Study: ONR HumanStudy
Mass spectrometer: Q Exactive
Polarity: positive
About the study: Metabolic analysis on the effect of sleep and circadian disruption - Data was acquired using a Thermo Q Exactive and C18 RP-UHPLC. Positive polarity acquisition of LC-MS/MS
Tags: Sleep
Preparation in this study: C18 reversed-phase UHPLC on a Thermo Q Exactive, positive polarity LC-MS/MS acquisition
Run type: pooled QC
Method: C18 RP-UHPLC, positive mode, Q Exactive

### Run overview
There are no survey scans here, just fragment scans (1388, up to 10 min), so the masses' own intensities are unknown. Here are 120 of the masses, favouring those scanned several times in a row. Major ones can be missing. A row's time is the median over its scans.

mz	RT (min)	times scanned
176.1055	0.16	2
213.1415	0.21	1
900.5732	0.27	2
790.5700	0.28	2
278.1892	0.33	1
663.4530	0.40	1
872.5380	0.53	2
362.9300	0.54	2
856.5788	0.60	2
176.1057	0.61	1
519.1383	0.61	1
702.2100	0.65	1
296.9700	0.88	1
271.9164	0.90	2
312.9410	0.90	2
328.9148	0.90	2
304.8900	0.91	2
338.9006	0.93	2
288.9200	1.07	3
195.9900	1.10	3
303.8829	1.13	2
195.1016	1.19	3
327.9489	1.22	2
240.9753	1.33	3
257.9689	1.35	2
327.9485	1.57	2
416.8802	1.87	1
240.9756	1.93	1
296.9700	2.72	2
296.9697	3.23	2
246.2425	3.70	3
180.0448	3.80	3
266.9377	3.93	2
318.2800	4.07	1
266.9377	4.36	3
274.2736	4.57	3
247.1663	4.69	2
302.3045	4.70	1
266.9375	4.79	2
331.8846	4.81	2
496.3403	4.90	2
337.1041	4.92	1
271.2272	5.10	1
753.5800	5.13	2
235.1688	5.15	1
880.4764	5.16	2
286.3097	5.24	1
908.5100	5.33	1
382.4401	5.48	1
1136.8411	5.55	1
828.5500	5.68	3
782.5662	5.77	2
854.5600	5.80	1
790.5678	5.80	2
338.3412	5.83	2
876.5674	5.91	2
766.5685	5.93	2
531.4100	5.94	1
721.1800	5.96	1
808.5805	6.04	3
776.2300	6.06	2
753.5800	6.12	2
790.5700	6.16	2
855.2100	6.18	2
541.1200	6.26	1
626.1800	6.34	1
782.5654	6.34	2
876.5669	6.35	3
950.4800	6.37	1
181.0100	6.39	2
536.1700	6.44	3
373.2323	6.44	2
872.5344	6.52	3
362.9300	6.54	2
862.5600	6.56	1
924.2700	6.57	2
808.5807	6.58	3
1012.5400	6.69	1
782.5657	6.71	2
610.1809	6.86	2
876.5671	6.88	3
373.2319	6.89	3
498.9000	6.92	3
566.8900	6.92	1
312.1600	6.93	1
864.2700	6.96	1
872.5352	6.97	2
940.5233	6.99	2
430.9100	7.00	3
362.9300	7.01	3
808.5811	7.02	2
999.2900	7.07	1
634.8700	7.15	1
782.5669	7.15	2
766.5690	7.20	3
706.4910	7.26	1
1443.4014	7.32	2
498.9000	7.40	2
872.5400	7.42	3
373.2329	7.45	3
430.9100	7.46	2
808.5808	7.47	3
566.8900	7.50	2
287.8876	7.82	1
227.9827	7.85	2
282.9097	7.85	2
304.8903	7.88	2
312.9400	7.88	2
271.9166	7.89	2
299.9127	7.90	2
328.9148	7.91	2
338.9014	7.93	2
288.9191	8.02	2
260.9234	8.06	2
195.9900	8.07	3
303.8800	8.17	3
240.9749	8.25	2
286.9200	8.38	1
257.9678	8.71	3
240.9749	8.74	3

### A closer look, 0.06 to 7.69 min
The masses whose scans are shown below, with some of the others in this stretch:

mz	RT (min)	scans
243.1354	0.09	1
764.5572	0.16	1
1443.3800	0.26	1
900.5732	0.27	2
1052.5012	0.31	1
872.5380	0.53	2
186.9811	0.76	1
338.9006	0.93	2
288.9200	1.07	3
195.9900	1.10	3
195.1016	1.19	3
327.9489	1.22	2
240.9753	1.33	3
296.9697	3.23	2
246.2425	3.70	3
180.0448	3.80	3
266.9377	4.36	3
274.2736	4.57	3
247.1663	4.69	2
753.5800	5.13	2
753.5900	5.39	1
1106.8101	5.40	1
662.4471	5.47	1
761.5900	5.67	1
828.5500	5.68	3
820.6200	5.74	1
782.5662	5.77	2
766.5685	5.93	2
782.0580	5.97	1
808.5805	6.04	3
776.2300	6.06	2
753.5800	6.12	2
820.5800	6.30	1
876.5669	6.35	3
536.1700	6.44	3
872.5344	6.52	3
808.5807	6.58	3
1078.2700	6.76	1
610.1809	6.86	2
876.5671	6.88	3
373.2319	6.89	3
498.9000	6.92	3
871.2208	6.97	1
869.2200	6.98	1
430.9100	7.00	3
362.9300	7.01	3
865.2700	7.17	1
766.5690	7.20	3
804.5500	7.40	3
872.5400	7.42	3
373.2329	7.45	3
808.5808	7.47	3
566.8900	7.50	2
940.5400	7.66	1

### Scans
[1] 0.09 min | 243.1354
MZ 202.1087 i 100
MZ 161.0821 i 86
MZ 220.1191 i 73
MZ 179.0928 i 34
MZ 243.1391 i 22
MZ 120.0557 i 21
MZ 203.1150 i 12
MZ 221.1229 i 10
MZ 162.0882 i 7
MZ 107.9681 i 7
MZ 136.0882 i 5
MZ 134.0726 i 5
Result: Ion formula C12H15N6+; adduct and structure open. This ion alone may not settle the call. (p = 0.94).
Peak assignments:
  202.1087 = C10H12N5+ (C2H3N lost)
  161.0821 = C8H9N4+ (C4H6N2 lost)
  120.0557 = C6H6N3+ (C6H9N3 lost)

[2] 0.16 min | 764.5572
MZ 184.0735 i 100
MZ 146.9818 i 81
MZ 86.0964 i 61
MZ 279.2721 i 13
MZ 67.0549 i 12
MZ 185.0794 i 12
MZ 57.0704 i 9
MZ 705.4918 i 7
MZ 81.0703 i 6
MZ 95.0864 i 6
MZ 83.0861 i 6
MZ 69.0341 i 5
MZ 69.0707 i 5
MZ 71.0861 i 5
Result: Ion formula probably C42H80NNaO7P+. (p = 0.85).
Peak assignments:
  146.9818 = C2H5NaO4P+
  95.0864 = C7H11+
  86.0964 = C5H12N+
  83.0861 = C6H11+
  81.0703 = C6H9+
  71.0861 = C5H11+
  69.0707 = C5H9+
  69.0341 = C4H5O+
  67.0549 = C5H7+
  57.0704 = C4H9+

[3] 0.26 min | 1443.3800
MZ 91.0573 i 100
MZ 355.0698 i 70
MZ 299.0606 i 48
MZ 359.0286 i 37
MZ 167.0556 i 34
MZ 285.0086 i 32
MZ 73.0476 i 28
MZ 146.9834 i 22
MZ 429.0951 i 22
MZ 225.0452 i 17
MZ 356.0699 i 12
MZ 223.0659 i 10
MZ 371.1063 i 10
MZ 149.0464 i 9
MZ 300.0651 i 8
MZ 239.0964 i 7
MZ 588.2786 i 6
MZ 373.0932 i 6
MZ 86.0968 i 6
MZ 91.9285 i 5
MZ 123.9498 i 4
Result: Reads as siloxane background ion. (p = 0.95)

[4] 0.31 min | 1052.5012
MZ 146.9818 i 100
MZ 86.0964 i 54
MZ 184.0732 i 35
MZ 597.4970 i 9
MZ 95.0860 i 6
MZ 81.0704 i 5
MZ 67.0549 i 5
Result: Unassigned.

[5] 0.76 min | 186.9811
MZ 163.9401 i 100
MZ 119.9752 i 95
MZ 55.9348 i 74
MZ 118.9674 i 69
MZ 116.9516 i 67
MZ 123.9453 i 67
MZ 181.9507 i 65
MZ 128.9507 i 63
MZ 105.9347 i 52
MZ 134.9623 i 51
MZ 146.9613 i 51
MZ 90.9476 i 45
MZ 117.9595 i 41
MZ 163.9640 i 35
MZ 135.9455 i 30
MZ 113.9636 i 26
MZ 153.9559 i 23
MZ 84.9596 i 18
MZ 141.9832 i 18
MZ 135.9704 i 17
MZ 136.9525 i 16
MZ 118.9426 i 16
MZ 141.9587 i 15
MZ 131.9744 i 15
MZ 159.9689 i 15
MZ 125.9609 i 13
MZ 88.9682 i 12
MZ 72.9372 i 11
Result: Reads as inorganic or metal-containing ion. (p = 0.80)

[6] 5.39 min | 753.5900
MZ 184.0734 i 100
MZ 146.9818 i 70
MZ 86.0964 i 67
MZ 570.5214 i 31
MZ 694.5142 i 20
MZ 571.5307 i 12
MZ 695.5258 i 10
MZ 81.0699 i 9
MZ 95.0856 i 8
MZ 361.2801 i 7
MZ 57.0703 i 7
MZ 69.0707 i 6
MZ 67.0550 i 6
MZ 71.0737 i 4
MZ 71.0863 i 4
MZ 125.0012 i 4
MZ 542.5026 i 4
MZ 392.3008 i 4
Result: Ion formula C41H83N2NaO6P+; adduct and structure open. (p = 0.91). Class: Sphingolipids.
Peak assignments:
  694.5142 = C38H74NNaO6P+ (C3H9N lost)
  361.2801 = C20H38N2NaO2+
  146.9818 = C2H5NaO4P+
  95.0856 = C7H11+
  86.0964 = C5H12N+
  81.0699 = C6H9+
  71.0863 = C5H11+
  69.0707 = C5H9+
  67.0550 = C5H7+
  57.0703 = C4H9+

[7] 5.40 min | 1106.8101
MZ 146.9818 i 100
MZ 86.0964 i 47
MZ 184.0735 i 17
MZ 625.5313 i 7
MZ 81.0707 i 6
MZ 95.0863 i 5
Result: Not annotated.

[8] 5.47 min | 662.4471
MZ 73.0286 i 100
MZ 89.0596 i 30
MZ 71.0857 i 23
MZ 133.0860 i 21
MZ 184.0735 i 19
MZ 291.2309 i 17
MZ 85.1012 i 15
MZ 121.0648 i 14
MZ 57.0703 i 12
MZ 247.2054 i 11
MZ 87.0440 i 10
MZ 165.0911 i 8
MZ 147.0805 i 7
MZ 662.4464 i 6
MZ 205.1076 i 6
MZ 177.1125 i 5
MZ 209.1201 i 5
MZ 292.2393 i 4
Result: Likely formula C34H60O11 ([M+NH4]+, ion C34H64NO11+). (p = 0.88).
Candidates for C34H60O11 [M+NH4]+, with the chance of each:
  14% CCCCCCCCCc1ccc(OCCOCCOCCOCCOCCOCCOCCOCCOCCOC=O)cc1 (in silico)
  13% CCCCCCCCCc1ccc(OCCOCCOCCOCCOCCOCCOCCOCCOCCC(=O)O)cc1
  5% CCCCCCCCCc1ccc(OCCOCCOCCOCCOCCOCCOCCOCCOCC(=O)OC)cc1
  68% none of these
Peak assignments:
  662.4464 = C34H64NO11+ precursor
  291.2309 = C19H31O2+
  247.2054 = C17H27O+
  205.1076 = C9H17O5+
  177.1125 = C8H17O4+
  165.0911 = C10H13O2+
  147.0805 = C10H11O+
  133.0860 = C6H13O3+
  121.0648 = C8H9O+
  89.0596 = C4H9O2+
  87.0440 = C4H7O2+
  85.1012 = C6H13+
  73.0286 = C3H5O2+
  71.0857 = C5H11+
  57.0703 = C4H9+

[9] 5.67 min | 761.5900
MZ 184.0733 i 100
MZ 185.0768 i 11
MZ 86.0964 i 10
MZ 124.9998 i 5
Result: Probably PC 34:1, C42H82NO8P, as [M+H]+. The selected precursor is its M+1 isotope peak. (p = 0.83)

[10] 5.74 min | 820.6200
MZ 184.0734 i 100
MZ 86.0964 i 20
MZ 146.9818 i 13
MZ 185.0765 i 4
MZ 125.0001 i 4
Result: Likely formula C48H86NO7P ([M+H]+, ion C48H87NO7P+). (p = 0.91). Class: Glycerophospholipids.
Peak assignments:
  184.0734 = C5H15NO4P+
  125.0001 = C2H6O4P+
  86.0964 = C5H12N+

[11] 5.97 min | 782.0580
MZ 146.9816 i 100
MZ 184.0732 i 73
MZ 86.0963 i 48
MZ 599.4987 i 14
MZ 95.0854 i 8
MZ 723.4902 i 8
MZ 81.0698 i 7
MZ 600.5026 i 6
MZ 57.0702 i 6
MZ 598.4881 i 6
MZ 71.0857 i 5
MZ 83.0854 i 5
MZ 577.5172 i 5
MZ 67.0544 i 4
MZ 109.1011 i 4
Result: No confident match or formula.

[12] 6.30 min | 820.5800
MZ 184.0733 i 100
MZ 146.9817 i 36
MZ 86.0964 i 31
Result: Likely formula C47H82NO8P ([M+H]+, ion C47H83NO8P+). (p = 0.94).
Peak assignments:
  184.0733 = C5H15NO4P+
  86.0964 = C5H12N+

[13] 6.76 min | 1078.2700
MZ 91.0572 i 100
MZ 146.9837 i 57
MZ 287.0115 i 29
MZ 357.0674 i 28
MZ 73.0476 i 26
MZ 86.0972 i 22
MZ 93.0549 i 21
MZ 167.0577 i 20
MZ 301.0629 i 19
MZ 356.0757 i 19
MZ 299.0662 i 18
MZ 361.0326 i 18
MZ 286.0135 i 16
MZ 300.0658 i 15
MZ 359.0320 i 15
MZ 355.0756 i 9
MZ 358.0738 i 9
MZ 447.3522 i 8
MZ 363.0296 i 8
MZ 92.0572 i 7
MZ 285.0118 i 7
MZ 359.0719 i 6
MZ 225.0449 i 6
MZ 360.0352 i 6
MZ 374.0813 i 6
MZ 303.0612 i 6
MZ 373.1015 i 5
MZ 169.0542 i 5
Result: Unassigned.

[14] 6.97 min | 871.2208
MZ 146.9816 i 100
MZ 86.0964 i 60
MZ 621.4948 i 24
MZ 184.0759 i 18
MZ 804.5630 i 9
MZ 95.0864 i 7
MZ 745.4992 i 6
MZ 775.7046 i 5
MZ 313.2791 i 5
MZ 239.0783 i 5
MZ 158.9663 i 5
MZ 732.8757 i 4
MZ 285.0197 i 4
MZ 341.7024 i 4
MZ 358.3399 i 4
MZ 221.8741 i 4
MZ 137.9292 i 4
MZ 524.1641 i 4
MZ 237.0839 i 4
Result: Unassigned.

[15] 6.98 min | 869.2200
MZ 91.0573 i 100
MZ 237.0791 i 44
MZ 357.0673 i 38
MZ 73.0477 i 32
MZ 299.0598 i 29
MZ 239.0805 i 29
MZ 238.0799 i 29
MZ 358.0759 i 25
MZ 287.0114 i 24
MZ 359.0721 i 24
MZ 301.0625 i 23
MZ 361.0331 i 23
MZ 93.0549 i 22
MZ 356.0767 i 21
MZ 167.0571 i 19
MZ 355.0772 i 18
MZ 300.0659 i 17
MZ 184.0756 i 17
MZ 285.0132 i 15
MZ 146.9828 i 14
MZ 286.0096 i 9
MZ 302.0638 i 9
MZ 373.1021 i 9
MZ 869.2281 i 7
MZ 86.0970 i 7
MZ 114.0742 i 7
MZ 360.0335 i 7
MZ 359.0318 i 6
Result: No annotation.

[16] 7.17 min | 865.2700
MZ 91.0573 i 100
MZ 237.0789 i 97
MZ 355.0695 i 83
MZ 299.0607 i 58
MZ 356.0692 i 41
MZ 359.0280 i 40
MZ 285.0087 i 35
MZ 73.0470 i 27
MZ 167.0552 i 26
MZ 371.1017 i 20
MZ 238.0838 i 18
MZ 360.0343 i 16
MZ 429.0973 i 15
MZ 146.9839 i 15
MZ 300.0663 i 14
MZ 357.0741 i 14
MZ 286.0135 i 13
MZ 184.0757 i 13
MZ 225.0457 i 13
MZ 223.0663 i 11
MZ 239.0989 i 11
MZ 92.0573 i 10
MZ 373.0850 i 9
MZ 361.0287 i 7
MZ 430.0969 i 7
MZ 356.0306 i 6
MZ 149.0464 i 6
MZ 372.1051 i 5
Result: Reads as siloxane background ion. (p = 0.95)

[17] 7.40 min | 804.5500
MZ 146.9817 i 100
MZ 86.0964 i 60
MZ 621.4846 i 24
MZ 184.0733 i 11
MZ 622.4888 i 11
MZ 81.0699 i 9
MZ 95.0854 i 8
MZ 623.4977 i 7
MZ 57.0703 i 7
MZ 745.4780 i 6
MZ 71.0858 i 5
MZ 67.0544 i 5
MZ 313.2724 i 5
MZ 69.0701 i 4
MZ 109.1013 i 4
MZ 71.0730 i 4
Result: Likely formula C44H80NO8P ([M+Na]+, ion C44H80NNaO8P+). (p = 0.94).
Peak assignments:
  745.4780 = C41H71NaO8P+ (C3H9N lost)
  313.2724 = C19H37O3+
  146.9817 = C2H5NaO4P+
  109.1013 = C8H13+
  95.0854 = C7H11+
  86.0964 = C5H12N+
  81.0699 = C6H9+
  71.0858 = C5H11+
  69.0701 = C5H9+
  67.0544 = C5H7+
  57.0703 = C4H9+

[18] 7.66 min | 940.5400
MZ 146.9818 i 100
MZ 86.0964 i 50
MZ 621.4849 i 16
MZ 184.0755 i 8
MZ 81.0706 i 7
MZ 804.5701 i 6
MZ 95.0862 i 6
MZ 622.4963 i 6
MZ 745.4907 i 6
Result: No confident match or formula.

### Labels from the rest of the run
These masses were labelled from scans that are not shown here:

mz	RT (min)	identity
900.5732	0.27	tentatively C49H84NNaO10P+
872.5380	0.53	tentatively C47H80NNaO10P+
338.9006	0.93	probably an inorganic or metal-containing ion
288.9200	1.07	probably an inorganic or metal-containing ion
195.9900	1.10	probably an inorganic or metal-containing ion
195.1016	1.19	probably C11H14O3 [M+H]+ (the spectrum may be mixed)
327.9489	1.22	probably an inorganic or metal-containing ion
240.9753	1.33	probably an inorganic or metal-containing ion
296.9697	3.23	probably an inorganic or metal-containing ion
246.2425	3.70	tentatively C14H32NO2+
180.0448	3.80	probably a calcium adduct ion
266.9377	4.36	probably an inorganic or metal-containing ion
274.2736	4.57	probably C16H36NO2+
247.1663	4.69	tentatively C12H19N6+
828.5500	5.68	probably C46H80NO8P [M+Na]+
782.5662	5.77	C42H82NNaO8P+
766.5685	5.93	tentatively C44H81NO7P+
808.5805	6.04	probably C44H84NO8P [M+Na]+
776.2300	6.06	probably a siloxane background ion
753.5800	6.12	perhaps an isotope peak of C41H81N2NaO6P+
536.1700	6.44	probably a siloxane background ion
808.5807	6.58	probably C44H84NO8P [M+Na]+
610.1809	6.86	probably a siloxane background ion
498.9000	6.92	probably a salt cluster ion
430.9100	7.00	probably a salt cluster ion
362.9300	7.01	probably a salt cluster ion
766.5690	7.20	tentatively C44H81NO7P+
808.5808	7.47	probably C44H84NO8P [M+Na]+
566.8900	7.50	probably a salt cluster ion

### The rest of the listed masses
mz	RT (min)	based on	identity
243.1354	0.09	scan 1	probably C12H15N6+
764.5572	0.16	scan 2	tentatively C42H80NNaO7P+
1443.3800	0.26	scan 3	probably a siloxane background ion
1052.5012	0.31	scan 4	not assigned
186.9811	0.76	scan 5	probably an inorganic or metal-containing ion
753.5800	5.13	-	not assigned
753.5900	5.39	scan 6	C41H83N2NaO6P+
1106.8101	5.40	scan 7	not assigned
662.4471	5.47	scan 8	probably C34H60O11 [M+NH4]+, in a PEG-type series, so probably a contaminant
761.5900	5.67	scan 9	perhaps an isotope peak of C42H83NO8P+
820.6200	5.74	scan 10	probably C48H86NO7P [M+H]+
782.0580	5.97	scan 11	not assigned
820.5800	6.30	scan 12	probably C47H82NO8P [M+H]+
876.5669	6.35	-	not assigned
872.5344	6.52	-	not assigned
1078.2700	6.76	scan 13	not assigned
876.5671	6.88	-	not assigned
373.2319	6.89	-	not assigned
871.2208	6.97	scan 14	not assigned
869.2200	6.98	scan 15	not assigned
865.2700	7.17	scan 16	probably a siloxane background ion
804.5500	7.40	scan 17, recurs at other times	probably C44H80NO8P [M+Na]+ (perhaps background, or a peak's tail)
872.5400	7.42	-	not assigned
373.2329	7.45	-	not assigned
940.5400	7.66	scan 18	not assigned